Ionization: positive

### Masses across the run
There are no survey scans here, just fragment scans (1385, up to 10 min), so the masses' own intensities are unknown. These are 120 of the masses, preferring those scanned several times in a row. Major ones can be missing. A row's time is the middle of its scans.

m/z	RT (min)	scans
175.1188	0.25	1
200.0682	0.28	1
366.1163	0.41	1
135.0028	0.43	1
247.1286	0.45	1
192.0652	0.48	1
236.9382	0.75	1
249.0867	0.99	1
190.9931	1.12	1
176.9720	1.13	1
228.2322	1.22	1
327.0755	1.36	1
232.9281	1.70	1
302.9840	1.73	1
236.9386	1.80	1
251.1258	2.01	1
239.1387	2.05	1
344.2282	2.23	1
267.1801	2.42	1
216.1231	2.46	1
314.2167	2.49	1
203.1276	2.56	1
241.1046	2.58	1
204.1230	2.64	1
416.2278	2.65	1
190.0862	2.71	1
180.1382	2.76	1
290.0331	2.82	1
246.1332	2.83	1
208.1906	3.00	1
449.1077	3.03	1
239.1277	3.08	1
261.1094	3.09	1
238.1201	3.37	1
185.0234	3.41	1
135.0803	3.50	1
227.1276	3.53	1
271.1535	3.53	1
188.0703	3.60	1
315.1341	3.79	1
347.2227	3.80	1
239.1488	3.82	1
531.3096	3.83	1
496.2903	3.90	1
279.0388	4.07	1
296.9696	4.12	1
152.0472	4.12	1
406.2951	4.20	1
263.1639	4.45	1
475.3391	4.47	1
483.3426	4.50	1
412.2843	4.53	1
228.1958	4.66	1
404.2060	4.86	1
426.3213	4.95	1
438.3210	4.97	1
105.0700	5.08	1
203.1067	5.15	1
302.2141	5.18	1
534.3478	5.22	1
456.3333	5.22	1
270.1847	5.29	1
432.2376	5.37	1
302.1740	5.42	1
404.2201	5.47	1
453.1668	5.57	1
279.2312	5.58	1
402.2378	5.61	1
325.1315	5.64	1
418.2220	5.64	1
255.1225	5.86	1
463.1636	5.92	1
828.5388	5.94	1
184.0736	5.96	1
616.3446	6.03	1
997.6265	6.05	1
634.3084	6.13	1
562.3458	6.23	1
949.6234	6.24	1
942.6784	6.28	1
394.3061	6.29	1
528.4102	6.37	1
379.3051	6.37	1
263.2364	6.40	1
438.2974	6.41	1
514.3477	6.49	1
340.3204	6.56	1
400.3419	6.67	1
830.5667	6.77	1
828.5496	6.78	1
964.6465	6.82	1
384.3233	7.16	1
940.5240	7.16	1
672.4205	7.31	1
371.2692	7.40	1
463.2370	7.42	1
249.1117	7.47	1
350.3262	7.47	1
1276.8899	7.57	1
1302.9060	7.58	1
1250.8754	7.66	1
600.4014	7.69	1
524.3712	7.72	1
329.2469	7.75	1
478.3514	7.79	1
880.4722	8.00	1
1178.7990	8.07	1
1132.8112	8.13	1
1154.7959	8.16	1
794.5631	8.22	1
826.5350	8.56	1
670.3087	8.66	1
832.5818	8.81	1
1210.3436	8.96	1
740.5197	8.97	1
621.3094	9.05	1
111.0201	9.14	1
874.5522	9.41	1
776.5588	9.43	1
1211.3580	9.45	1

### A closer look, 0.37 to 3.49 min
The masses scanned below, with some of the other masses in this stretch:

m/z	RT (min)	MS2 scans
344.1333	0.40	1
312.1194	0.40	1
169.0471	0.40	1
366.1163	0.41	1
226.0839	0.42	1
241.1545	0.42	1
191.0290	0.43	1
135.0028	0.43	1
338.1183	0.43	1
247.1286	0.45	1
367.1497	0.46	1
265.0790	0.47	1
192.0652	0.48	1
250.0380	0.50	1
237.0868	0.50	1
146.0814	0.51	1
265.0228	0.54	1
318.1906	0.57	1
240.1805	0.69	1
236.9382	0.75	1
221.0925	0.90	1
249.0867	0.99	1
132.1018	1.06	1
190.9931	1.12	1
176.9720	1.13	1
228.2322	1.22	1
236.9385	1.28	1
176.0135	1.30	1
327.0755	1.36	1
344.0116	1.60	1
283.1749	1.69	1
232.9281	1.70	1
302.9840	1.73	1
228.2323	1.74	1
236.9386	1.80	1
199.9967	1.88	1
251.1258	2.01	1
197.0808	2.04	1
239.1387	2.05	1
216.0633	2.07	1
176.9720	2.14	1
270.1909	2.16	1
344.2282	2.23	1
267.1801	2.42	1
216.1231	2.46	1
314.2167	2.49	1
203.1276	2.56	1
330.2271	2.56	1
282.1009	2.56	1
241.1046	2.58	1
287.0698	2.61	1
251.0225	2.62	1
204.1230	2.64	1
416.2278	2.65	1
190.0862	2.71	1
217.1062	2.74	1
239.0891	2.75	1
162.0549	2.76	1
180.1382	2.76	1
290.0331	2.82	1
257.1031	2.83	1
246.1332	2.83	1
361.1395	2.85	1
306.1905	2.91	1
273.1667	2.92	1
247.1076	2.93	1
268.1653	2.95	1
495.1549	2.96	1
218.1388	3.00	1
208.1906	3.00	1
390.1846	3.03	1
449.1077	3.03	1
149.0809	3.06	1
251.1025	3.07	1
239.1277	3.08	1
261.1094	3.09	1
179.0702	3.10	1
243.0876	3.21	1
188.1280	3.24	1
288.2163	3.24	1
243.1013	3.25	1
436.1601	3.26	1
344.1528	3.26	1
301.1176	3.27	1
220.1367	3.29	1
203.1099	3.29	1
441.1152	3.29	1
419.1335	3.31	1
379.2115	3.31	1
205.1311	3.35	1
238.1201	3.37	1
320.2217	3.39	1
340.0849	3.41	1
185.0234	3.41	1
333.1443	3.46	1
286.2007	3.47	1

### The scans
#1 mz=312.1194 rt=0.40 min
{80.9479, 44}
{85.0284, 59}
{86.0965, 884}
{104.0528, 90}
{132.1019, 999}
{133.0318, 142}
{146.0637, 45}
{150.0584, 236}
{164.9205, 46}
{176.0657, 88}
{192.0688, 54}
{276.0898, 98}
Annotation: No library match. Formula: undetermined. By mass alone: 132.1019 C6H14NO2+, 86.0965 C5H12N+, 85.0284 C4H5O2+. Commonly read as 86.0965 (leucine or isoleucine immonium), though other structures fit.

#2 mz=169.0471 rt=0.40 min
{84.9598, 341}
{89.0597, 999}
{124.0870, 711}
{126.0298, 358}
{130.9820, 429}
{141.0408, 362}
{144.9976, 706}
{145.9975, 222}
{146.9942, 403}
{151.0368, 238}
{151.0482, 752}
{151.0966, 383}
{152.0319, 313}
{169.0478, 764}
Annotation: Ion formula probably C6H10NaO4+. Some main peaks are unassigned, so the spectrum may be mixed.

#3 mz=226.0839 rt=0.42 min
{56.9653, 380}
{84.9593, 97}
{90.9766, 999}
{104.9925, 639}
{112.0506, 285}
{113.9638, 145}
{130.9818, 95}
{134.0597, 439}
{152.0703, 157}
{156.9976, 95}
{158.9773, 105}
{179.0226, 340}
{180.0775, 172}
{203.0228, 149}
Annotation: Ion formula probably C9H17KNO3+. This ion alone may not settle the call.

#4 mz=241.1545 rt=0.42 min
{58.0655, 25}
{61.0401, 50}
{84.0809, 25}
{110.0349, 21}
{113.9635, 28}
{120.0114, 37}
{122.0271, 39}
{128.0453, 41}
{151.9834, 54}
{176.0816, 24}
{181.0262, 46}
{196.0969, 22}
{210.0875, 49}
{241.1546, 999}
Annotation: Ion formula probably C12H21N2O3+. This scan alone may not settle the call.

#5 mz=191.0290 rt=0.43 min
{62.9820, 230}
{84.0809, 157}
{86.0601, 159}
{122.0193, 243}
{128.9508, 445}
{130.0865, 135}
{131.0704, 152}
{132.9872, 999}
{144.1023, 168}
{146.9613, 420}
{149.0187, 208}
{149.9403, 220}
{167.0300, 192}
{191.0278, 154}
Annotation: Reads as inorganic or metal-containing ion. This scan alone may not settle the call. Estimated probability 0.78.

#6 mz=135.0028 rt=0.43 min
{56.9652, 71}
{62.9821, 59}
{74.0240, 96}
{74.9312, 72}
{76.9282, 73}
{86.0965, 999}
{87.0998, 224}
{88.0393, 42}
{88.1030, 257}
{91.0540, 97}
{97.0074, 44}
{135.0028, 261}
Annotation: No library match. Formula: undetermined.

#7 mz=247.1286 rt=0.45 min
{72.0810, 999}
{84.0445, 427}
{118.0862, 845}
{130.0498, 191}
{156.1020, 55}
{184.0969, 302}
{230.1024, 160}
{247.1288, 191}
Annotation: Likely gamma-glutamylvaline, CC(C)C(NC(=O)CCC(N)C(=O)O)C(=O)O (C10H18N2O5, [M+H]+). Estimated probability 0.71. Class: Carboxylic acids and derivatives.
Possible structures for C10H18N2O5 [M+H]+ (probability):
  gamma-glutamylvaline, CC(C)C(NC(=O)CCC(N)C(=O)O)C(=O)O (0.71)
  2-amino-5-[[(1S)-1-carboxybutyl]amino]-5-oxopentanoic acid, CCCC(NC(=O)CCC(N)C(=O)O)C(=O)O (0.04)
  something else (0.25)
Annotated peaks:
  72.0810 C4H10N+ valine immonium
  84.0445 C4H6NO+ (C6H13NO4 lost)
  118.0862 C5H12NO2+ (C5H7NO3 lost)
  130.0498 C5H8NO3+ (C5H11NO2 lost)
  156.1020 C8H14NO2+ (C2H5NO3 lost)
  184.0969 C9H14NO3+ (CH5NO2 lost)
  230.1024 C10H16NO5+ (NH3 lost)
  247.1288 C10H19N2O5+ precursor

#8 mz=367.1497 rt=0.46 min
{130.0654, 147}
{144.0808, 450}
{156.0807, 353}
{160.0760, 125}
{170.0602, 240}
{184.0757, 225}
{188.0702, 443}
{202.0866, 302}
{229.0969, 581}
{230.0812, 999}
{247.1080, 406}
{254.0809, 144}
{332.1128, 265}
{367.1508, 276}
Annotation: [M+H]+ of C17H22N2O7; probably 1-beta-D-Glucopyranosyl-L-tryptophan, NC(Cc1cn(C2OC(CO)C(O)C(O)C2O)c2ccccc12)C(=O)O or a near isomer. Estimated probability 0.75.
Annotated peaks:
  130.0654 C9H8N+
  144.0808 C10H10N+
  156.0807 C11H10N+
  160.0760 C10H10NO+
  170.0602 C11H8NO+ (C6H15NO6 lost)
  184.0757 C12H10NO+ (C5H13NO6 lost)
  188.0702 C11H10NO2+ (C6H13NO5 lost)
  202.0866 C12H12NO2+ (C5H11NO5 lost)
  229.0969 C13H13N2O2+ (C4H10O5 lost)
  230.0812 C13H12NO3+ (C4H11NO4 lost)
  247.1080 C13H15N2O3+ (C4H8O4 lost)
  254.0809 C15H12NO3+
  332.1128 C17H18NO6+ (H2O + NH3 lost)
  367.1508 C17H23N2O7+ precursor

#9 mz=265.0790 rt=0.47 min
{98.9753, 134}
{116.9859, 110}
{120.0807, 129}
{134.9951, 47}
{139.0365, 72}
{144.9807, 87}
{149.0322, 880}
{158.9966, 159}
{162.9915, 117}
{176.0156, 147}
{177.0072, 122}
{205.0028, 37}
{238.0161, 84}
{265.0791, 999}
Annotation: Likely Thymidine, Cc1cn(C2CC(O)C(CO)O2)c(=O)[nH]c1=O (C10H14N2O5, [M+Na]+). Estimated probability 0.82.
Possible structures for C10H14N2O5 [M+Na]+ (probability):
  Thymidine, Cc1cn(C2CC(O)C(CO)O2)c(=O)[nH]c1=O (0.82)
  something else (0.18)
Annotated peaks:
  120.0807 C8H10N+ (C2H4NNaO5 lost)
  139.0365 C5H8NaO3+ (C5H6N2O2 lost)
  149.0322 C5H6N2NaO2+ (C5H8O3 lost)
  265.0791 C10H14N2NaO5+ precursor

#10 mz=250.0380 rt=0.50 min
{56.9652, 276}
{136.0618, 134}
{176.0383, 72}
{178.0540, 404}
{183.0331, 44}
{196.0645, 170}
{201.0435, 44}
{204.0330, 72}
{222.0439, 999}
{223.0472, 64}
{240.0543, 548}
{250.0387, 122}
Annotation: Reads as calcium adduct ion (CaC10H12NO4+). Estimated probability 0.94.

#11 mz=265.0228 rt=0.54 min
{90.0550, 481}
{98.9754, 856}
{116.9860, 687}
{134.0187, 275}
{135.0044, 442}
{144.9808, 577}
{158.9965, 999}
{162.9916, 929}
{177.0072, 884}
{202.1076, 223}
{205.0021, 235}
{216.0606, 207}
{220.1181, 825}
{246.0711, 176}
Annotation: Reads as calcium adduct ion (CaC7H13O8+). This scan alone may not settle the call. Estimated probability 0.90.

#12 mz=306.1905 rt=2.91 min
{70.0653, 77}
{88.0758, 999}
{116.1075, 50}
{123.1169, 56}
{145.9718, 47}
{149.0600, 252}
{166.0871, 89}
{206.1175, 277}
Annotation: Precursor ion composition C14H28NO6+; no structure assigned.
Annotated peaks:
  70.0653 C4H8N+
  88.0758 C4H10NO+
  116.1075 C6H14NO+ (C8H14O5 lost)
  123.1169 C9H15+ (C5H13NO6 lost)
  149.0600 C9H9O2+
  166.0871 C9H12NO2+
  206.1175 C12H16NO2+

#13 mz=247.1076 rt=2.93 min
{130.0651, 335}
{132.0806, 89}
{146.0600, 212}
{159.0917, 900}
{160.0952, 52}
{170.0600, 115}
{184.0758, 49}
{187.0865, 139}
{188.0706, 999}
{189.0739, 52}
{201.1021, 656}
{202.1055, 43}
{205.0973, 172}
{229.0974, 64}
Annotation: Putatively N-Acetyltryptophan (C13H14N2O3, [M+H]+): CC(=O)NC(Cc1c[nH]c2ccccc12)C(=O)O No standard was run, so an isomer is possible.
Annotated peaks:
  130.0651 C9H8N+ indolylmethyl (quinolinium)
  132.0806 C9H10N+ (C4H5NO3 lost)
  146.0600 C9H8NO+ (C4H7NO2 lost)
  159.0917 C10H11N2+ tryptophan immonium
  170.0600 C11H8NO+ (C2H7NO2 lost)
  184.0758 C12H10NO+ (CH5NO2 lost)
  187.0865 C11H11N2O+ (C2H4O2 lost)
  188.0706 C11H10NO2+ (C2H5NO lost)
  201.1021 C12H13N2O+ (CH2O2 lost)
  205.0973 C11H13N2O2+ (C2H2O lost)
  229.0974 C13H13N2O2+ (H2O lost)

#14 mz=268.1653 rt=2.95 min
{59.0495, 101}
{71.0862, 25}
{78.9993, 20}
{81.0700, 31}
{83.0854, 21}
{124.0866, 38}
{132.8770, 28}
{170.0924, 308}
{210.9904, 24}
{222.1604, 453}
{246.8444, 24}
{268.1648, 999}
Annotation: Ion C13H22N3O3+, likely [M+H]+ of C13H21N3O3; structure open. Estimated probability 0.75.
Possible structures for C13H21N3O3 [M+H]+ (probability):
  CCCCCC(=O)NC(Cc1cncn1C)C(=O)O (in silico) (0.14)
  something else (0.86)
Annotated peaks:
  59.0495 C3H7O+
  71.0862 C5H11+ (C8H11N3O3 lost)
  81.0700 C6H9+ (C7H13N3O3 lost)
  83.0854 C6H11+ (C7H11N3O3 lost)
  124.0866 C6H10N3+ (C7H12O3 lost)
  170.0924 C7H12N3O2+ (C6H10O lost)
  222.1604 C12H20N3O+ (CH2O2 lost)
  268.1648 C13H22N3O3+ precursor

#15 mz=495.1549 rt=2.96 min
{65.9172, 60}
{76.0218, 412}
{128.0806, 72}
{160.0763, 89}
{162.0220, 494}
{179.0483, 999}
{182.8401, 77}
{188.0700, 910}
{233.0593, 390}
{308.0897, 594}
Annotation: Ion C21H27N4O8S+, likely [M+H]+ of C21H26N4O8S; structure open. Estimated probability 0.95.
Annotated peaks:
  76.0218 C2H6NS+
  160.0763 C10H10NO+
  162.0220 C5H8NO3S+
  188.0700 C11H10NO2+
  308.0897 C15H16O7+•

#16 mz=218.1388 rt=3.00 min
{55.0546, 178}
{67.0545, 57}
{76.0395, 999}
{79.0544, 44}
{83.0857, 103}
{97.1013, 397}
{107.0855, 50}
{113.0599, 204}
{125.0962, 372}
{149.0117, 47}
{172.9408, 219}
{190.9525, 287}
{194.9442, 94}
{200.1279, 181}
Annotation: Composition C10H20NO4+; not identified further. Estimated probability 0.99. Class: Carboxylic acids and derivatives.
Annotated peaks:
  55.0546 C4H7+ (C6H13NO4 lost)
  67.0545 C5H7+ (C5H13NO4 lost)
  76.0395 C2H6NO2+ (C8H14O2 lost)
  79.0544 C6H7+
  83.0857 C6H11+ (C4H9NO4 lost)
  97.1013 C7H13+ (C3H7NO4 lost)
  107.0855 C8H11+
  113.0599 C6H9O2+ (C4H11NO2 lost)
  125.0962 C8H13O+ (C2H7NO3 lost)
  200.1279 C10H18NO3+ (H2O lost)

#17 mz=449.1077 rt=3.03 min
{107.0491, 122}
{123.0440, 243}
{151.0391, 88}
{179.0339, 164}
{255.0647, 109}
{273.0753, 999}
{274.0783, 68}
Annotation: Composition C21H21O11+; not identified further. Estimated probability 0.99.
Annotated peaks:
  107.0491 C7H7O+
  123.0440 C7H7O2+
  151.0391 C8H7O3+
  179.0339 C9H7O4+
  255.0647 C15H11O4+ (C6H10O7 lost)
  273.0753 C15H13O5+ (C6H8O6 lost)

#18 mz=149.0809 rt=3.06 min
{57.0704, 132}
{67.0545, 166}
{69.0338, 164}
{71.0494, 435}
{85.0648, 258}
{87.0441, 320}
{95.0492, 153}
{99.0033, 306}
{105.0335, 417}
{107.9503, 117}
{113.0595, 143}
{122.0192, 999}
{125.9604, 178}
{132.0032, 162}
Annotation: Ion C6H13O4+, likely [M+H]+ of C6H12O4; structure open.

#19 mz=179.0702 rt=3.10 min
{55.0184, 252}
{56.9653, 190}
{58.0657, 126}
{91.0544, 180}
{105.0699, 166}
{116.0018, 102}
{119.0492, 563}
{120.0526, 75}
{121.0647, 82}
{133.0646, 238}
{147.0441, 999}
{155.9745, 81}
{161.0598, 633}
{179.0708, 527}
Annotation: Coniferyl aldehyde, C10H10O3, [M+H]+, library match (level 2). SMILES COc1cc(C=CC=O)ccc1O.
Annotated peaks:
  55.0184 C3H3O+ (C7H8O2 lost)
  91.0544 C7H7+ benzyl/tropylium
  105.0699 C8H9+ (C2H2O3 lost)
  119.0492 C8H7O+ (C2H4O2 lost)
  121.0647 C8H9O+ (C2H2O2 lost)
  133.0646 C9H9O+ (CH2O2 lost)
  147.0441 C9H7O2+ coumaroyl acylium
  161.0598 C10H9O2+ (H2O lost)
  179.0708 C10H11O3+ precursor

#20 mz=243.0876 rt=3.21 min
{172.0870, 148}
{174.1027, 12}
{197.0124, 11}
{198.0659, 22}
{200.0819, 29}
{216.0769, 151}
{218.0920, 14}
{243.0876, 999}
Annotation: C12H10N4O2, seen as [M+H]+; assigned to lumichrome, Cc1cc2nc3[nH]c(=O)[nH]c(=O)c3nc2cc1C. Estimated probability 0.95. Class: Pteridines and derivatives.
Possible structures for C12H10N4O2 [M+H]+ (probability):
  lumichrome, Cc1cc2nc3[nH]c(=O)[nH]c(=O)c3nc2cc1C (0.95)
  something else (0.05)
Annotated peaks:
  172.0870 C10H10N3+ (C2HNO2 lost)
  198.0659 C11H8N3O+ (CH3NO lost)
  200.0819 C11H10N3O+ (HNCO lost)
  216.0769 C11H10N3O2+ (HCN lost)
  243.0876 C12H11N4O2+ precursor

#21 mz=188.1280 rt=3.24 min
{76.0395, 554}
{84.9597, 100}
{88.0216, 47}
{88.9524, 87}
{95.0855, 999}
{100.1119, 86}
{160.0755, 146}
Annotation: Ion C9H18NO3+, likely [M+H]+ of C9H17NO3; structure open. Estimated probability 0.98.
Possible structures for C9H17NO3 [M+H]+ (probability):
  N-Heptanoylglycine, CCCCCCC(=O)NCC(=O)O (0.47)
  4-methylhexanoylglycine, CCC(C)CCC(=O)NCC(=O)O (0.14)
  CC(C)CCCC(=O)NCC(=O)O (in silico) (0.04)
  something else (0.35)
Annotated peaks:
  76.0395 C2H6NO2+ (C7H12O lost)
  95.0855 C7H11+ (C2H7NO3 lost)
  100.1119 C6H14N+ (C3H4O3 lost)

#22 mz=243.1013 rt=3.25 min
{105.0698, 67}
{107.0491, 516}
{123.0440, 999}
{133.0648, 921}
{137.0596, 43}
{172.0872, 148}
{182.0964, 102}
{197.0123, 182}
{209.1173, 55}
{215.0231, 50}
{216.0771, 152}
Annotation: Neutral formula C15H14O3 ([M+H]+); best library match Equol, SMILES c1(O)ccc(C2COc3cc(O)ccc3C2)cc1. No standard was run, so an isomer is possible.
Annotated peaks:
  105.0698 C8H9+ (C7H6O3 lost)
  107.0491 C7H7O+ hydroxybenzyl
  123.0440 C7H7O2+ (C8H8O lost)
  133.0648 C9H9O+ (C6H6O2 lost)
  137.0596 C8H9O2+ (C7H6O lost)

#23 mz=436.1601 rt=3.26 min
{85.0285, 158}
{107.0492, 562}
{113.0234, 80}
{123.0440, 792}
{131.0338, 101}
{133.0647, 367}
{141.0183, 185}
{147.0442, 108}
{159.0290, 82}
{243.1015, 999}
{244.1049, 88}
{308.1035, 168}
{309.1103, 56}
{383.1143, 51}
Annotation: Ion C21H26NO9+, likely [M+NH4]+ of C21H22O9; structure open. Estimated probability 0.99. Class: Isoflavonoids.
Possible structures for C21H22O9 [M+NH4]+ (probability):
  Equol 7-O-glucuronide, O=C(O)C1OC(Oc2ccc3c(c2)OCC(c2ccc(O)cc2)C3)C(O)C(O)C1O (0.27)
  Equol 4'-O-glucuronide, O=C(O)C1OC(Oc2ccc(C3COc4cc(O)ccc4C3)cc2)C(O)C(O)C1O (0.09)
  something else (0.64)
Annotated peaks:
  85.0285 C4H5O2+
  107.0492 C7H7O+
  113.0234 C5H5O3+
  123.0440 C7H7O2+
  131.0338 C5H7O4+
  133.0647 C9H9O+
  141.0183 C6H5O4+
  147.0442 C9H7O2+
  159.0290 C6H7O5+
  243.1015 C15H15O3+ (C6H11NO6 lost)
  308.1035 C19H16O4+•

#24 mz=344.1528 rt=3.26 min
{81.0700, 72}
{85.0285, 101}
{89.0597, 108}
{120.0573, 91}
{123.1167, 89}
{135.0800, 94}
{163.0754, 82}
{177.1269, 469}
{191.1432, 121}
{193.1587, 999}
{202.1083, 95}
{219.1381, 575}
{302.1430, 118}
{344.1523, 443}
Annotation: Ion formula probably C16H26NO5S+. Estimated probability 0.77.
Annotated peaks:
  81.0700 C6H9+
  85.0285 C4H5O2+
  89.0597 C4H9O2+
  123.1167 C9H15+
  135.0800 C9H11O+
  163.0754 C10H11O2+ (C6H15NO3S lost)
  177.1269 C12H17O+ (C4H9NO4S lost)
  191.1432 C13H19O+ (C3H7NO4S lost)
  193.1587 C13H21O+ (C3H5NO4S lost)
  202.1083 C9H16NO4+ (C7H10OS lost)
  219.1381 C14H19O2+ (C2H7NO3S lost)
  302.1430 C14H24NO4S+ (C2H2O lost)
  344.1523 C16H26NO5S+ precursor

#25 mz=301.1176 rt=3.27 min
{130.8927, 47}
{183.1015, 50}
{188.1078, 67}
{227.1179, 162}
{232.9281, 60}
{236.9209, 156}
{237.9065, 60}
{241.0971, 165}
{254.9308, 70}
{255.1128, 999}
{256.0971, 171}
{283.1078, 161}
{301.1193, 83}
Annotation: Ion C16H17N2O4+, likely [M+H]+ of C16H16N2O4; structure open. Estimated probability 0.82.
Possible structures for C16H16N2O4 [M+H]+ (probability):
  C=CC1=C(C)C(=CC2=C(C)C(=CCC(=O)O)C(=O)N2)NC1=O (in silico) (0.05)
  C=CC1=C(C)C(=O)NC1=CC1=C(C)C(=CCC(=O)O)C(=O)N1 (in silico) (0.05)
  something else (0.90)
Annotated peaks:
  188.1078 C12H14NO+ (C4H3NO3 lost)
  227.1179 C14H15N2O+ (C2H2O3 lost)
  241.0971 C14H13N2O2+ (C2H4O2 lost)
  255.1128 C15H15N2O2+ (CH2O2 lost)
  256.0971 C15H14NO3+ (CH3NO lost)
  283.1078 C16H15N2O3+ (H2O lost)
  301.1193 C16H17N2O4+ precursor

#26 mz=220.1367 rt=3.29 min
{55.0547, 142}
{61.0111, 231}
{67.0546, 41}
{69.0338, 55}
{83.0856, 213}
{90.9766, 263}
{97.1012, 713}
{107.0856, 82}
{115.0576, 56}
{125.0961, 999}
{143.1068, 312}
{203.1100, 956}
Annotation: Composition C10H22NO2S+; not identified further. Estimated probability 0.96.
Annotated peaks:
  55.0547 C4H7+ (C6H15NO2S lost)
  61.0111 C2H5S+ (C8H17NO2 lost)
  67.0546 C5H7+
  69.0338 C4H5O+
  83.0856 C6H11+ (C4H11NO2S lost)
  97.1012 C7H13+ (C3H9NO2S lost)
  107.0856 C8H11+
  115.0576 C6H11S+ (C4H11NO2 lost)
  125.0961 C8H13O+
  143.1068 C8H15O2+ (C2H7NS lost)
  203.1100 C10H19O2S+ (NH3 lost)

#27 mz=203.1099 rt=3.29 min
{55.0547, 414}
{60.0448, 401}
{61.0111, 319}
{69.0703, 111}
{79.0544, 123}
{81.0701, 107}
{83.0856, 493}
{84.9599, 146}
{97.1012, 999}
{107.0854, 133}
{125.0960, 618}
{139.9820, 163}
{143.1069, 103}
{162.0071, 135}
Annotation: Composition C10H19O2S+; not identified further. Estimated probability 0.98.
Annotated peaks:
  55.0547 C4H7+ (C6H12O2S lost)
  61.0111 C2H5S+ (C8H14O2 lost)
  69.0703 C5H9+ (C5H10O2S lost)
  79.0544 C6H7+
  81.0701 C6H9+ (C4H10O2S lost)
  83.0856 C6H11+ (C4H8O2S lost)
  97.1012 C7H13+ (C3H6O2S lost)
  107.0854 C8H11+
  125.0960 C8H13O+ (C2H6OS lost)
  143.1069 C8H15O2+ (C2H4S lost)

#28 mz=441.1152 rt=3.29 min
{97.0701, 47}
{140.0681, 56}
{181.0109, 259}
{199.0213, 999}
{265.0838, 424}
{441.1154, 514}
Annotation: Appears at about the same time as scan 23, and together they fit one molecule, C21H22O9, as [M+NH4]+ there and [M+Na]+ here. The ion is then C21H22NaO9+.
Possible structures for C21H22O9 [M+Na]+ (probability):
  Equol 4'-O-glucuronide, O=C(O)C1OC(Oc2ccc(C3COc4cc(O)ccc4C3)cc2)C(O)C(O)C1O (0.12)
  Equol 7-O-glucuronide, O=C(O)C1OC(Oc2ccc3c(c2)OCC(c2ccc(O)cc2)C3)C(O)C(O)C1O (0.10)
  something else (0.78)
Annotated peaks:
  181.0109 C6H6NaO5+
  199.0213 C6H8NaO6+
  265.0838 C15H14NaO3+ (C6H8O6 lost)
  441.1154 C21H22NaO9+ precursor

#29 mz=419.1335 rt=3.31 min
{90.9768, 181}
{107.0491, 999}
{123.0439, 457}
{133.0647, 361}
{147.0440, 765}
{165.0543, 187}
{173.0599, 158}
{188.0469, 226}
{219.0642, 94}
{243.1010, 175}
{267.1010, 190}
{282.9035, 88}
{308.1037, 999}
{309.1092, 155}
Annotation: Appears at about the same time as scan 23, and the two masses fit one molecule, C21H22O9, as [M+NH4]+ there and [M+H]+ here. So this ion is probably C21H23O9+.
Possible structures for C21H22O9 [M+H]+ (probability):
  Equol 7-O-glucuronide, O=C(O)C1OC(Oc2ccc3c(c2)OCC(c2ccc(O)cc2)C3)C(O)C(O)C1O (0.48)
  Equol 4'-O-glucuronide, O=C(O)C1OC(Oc2ccc(C3COc4cc(O)ccc4C3)cc2)C(O)C(O)C1O (0.11)
  something else (0.41)
Annotated peaks:
  107.0491 C7H7O+
  123.0439 C7H7O2+
  133.0647 C9H9O+
  147.0440 C9H7O2+
  165.0543 C9H9O3+
  173.0599 C11H9O2+
  188.0469 C11H8O3+•
  219.0642 C12H11O4+
  243.1010 C15H15O3+ (C6H8O6 lost)
  267.1010 C17H15O3+ (C4H8O6 lost)
  308.1037 C19H16O4+•

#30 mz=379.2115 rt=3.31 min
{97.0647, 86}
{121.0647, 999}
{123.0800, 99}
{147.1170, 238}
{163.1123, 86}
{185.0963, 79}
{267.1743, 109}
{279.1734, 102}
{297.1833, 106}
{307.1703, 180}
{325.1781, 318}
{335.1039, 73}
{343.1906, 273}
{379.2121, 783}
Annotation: Ion C21H31O6+, likely [M+H]+ of C21H30O6; structure open. Estimated probability 0.96.
Possible structures for C21H30O6 [M+H]+ (probability):
  CC12CCC(=O)C=C1CCC1C2C(O)CC2(C)C1CCC2(O)C(=O)C(O)O (0.14)
  18-hydroxycortisol, CC12CCC(=O)C=C1CCC1C2C(O)CC2(CO)C1CCC2(O)C(=O)CO (0.08)
  CC12CCC(=O)C=C1CC(O)C1C2C(O)CC2(C)C1CCC2(O)C(=O)CO (0.05)
  CC12CCC(=O)C=C1CCC1C2C(O)CC23COC(O)(CO)C2(O)CCC13 (0.05)
  CC12CCC(=O)C=C1CCC1C2C(O)CC2(C)C(O)(C(=O)CO)CCC12O (0.04)
  something else (0.64)
Annotated peaks:
  97.0647 C6H9O+
  121.0647 C8H9O+
  123.0800 C8H11O+
  147.1170 C11H15+
  163.1123 C11H15O+
  185.0963 C13H13O+ (C8H18O5 lost)
  267.1743 C19H23O+
  279.1734 C20H23O+
  307.1703 C21H23O2+
  343.1906 C21H27O4+ (2 H2O lost)
  379.2121 C21H31O6+ precursor

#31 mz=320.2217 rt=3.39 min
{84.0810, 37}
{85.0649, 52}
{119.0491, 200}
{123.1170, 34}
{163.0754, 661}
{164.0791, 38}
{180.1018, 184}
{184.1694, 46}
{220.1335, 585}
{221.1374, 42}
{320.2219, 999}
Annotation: Ion C19H30NO3+, likely [M+H]+ of C19H29NO3; structure open. Estimated probability 0.99.
Possible structures for C19H29NO3 [M+H]+ (probability):
  Cc1ccc(C(=O)OCCN2C(C)(C)CC(O)CC2(C)C)cc1 (in silico) (0.15)
  something else (0.85)
Annotated peaks:
  84.0810 C5H10N+
  85.0649 C5H9O+
  119.0491 C8H7O+
  123.1170 C9H15+ (C10H15NO3 lost)
  163.0754 C10H11O2+ (C9H19NO lost)
  180.1018 C10H14NO2+ (C9H16O lost)
  184.1694 C11H22NO+ (C8H8O2 lost)
  220.1335 C13H18NO2+ (C6H12O lost)
  320.2219 C19H30NO3+ precursor

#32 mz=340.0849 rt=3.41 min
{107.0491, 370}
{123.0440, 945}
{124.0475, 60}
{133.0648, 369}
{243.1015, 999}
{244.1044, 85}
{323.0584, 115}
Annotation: Composition C15H18NO6S+; not identified further. Estimated probability 0.98.
Annotated peaks:
  107.0491 C7H7O+
  123.0440 C7H7O2+
  133.0648 C9H9O+
  243.1015 C15H15O3+ (H3NO3S lost)
  323.0584 C15H15O6S+ (NH3 lost)

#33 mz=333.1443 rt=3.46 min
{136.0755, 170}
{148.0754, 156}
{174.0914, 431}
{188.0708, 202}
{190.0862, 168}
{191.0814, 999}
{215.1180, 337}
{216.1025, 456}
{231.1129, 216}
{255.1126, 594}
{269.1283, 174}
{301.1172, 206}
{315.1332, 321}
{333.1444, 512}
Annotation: Ion C17H21N2O5+, likely [M+H]+ of C17H20N2O5; structure open. Estimated probability 0.86.
Annotated peaks:
  136.0755 C8H10NO+ (C9H11NO4 lost)
  148.0754 C9H10NO+ (C8H11NO4 lost)
  174.0914 C11H12NO+ (C6H9NO4 lost)
  188.0708 C11H10NO2+ (C6H11NO3 lost)
  190.0862 C11H12NO2+ (C6H9NO3 lost)
  191.0814 C10H11N2O2+ (C7H10O3 lost)
  215.1180 C13H15N2O+ (C4H6O4 lost)
  216.1025 C13H14NO2+ (C4H7NO3 lost)
  231.1129 C13H15N2O2+ (C4H6O3 lost)
  255.1126 C15H15N2O2+ (C2H6O3 lost)
  269.1283 C16H17N2O2+ (CH2O2 + H2O lost)
  301.1172 C16H17N2O4+ (CH4O lost)
  315.1332 C17H19N2O4+ (H2O lost)
  333.1444 C17H21N2O5+ precursor

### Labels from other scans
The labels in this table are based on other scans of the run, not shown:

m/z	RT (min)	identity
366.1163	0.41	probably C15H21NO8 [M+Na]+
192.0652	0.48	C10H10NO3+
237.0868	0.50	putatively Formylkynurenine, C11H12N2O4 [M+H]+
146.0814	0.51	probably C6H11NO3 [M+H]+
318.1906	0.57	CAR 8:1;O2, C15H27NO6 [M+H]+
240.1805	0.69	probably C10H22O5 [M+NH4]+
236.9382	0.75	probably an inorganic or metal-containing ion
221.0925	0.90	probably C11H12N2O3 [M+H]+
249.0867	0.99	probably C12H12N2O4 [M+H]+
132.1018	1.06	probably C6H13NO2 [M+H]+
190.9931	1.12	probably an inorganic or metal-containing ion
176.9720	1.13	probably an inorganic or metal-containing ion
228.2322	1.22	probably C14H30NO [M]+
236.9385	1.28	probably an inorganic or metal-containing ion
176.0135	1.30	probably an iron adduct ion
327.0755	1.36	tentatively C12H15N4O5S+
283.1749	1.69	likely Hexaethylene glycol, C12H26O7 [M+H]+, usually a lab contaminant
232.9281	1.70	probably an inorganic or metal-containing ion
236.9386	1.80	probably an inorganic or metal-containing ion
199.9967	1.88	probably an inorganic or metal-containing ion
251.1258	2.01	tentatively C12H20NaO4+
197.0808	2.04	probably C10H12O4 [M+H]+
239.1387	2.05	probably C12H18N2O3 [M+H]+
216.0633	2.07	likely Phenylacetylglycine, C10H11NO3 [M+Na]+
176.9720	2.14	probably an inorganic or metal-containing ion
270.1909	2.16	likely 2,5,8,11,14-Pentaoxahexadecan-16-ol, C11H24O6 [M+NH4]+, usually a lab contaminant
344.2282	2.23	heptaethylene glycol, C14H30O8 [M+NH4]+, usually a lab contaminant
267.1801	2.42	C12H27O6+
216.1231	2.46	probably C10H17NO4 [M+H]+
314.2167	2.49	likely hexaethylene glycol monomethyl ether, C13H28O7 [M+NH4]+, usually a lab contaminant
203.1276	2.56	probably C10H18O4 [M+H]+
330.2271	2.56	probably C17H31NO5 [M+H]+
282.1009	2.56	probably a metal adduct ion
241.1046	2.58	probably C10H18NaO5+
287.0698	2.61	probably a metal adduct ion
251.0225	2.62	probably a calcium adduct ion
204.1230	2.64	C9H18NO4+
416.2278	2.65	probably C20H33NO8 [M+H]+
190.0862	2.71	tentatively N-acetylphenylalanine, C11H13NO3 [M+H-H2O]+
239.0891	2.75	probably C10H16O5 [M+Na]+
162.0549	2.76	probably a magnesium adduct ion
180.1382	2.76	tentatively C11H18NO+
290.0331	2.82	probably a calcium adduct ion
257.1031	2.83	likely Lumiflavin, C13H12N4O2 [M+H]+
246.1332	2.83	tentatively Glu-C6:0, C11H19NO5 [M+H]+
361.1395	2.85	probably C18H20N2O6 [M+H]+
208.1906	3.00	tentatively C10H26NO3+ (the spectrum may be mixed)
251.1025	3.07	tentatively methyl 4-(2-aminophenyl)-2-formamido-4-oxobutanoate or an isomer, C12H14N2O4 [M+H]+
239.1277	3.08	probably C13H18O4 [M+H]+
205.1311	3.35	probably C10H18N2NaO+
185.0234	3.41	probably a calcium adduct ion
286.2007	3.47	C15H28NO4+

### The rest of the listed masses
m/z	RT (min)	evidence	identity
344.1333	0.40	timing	probably [M+H]+ of the molecule that gives 366.1163 (C15H21NO8)
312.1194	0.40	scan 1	unassigned
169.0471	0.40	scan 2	tentatively C6H10NaO4+ (the spectrum may be mixed)
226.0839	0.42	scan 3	tentatively C9H17KNO3+
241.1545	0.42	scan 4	tentatively C12H21N2O3+
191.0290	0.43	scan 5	probably an inorganic or metal-containing ion
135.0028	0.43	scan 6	unassigned
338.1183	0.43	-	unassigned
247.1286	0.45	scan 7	likely gamma-glutamylvaline, C10H18N2O5 [M+H]+
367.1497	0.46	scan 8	likely 1-beta-D-Glucopyranosyl-L-tryptophan or an isomer, C17H22N2O7 [M+H]+
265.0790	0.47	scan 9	likely Thymidine, C10H14N2O5 [M+Na]+
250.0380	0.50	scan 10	probably a calcium adduct ion
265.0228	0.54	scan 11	probably a calcium adduct ion
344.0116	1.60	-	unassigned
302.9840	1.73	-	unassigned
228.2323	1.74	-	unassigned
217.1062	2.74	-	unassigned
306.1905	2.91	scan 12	C14H28NO6+
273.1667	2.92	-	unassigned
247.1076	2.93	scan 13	putatively N-Acetyltryptophan, C13H14N2O3 [M+H]+
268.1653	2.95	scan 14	probably C13H21N3O3 [M+H]+
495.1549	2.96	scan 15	probably C21H26N4O8S [M+H]+
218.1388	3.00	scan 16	C10H20NO4+
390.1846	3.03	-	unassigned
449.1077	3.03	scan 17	C21H21O11+
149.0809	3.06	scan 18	probably C6H12O4 [M+H]+
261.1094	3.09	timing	probably [M+Na]+ of the molecule that gives 239.1277 (C13H18O4)
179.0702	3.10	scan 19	putatively Coniferyl aldehyde, C10H10O3 [M+H]+
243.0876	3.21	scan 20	lumichrome, C12H10N4O2 [M+H]+
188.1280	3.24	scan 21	probably C9H17NO3 [M+H]+
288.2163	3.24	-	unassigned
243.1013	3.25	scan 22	putatively Equol, C15H14O3 [M+H]+
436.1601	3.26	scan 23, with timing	probably [M+NH4]+ of the molecule that gives 419.1335 (C21H22O9)
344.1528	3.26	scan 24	tentatively C16H26NO5S+
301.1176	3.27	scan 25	probably C16H16N2O4 [M+H]+
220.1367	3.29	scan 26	C10H22NO2S+
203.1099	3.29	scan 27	C10H19O2S+
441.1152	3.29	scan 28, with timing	probably [M+Na]+ of the molecule that gives 419.1335 (C21H22O9)
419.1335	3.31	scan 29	probably C21H22O9 [M+H]+
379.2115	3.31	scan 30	probably C21H30O6 [M+H]+
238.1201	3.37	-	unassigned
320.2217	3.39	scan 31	probably C19H29NO3 [M+H]+
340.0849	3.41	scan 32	C15H18NO6S+
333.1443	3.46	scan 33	probably C17H20N2O5 [M+H]+

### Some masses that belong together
- At 0.41 min, 2 masses probably come from one molecule, C15H21NO8: 366.1163 [M+Na]+ and 344.1333 [M+H]+.
- At 3.08 min, 2 masses probably come from one molecule, C13H18O4: 239.1277 [M+H]+ and 261.1094 [M+Na]+.
- At 3.31 min, 3 masses probably come from one molecule, C21H22O9: 419.1335 [M+H]+, 441.1152 [M+Na]+ and 436.1601 [M+NH4]+.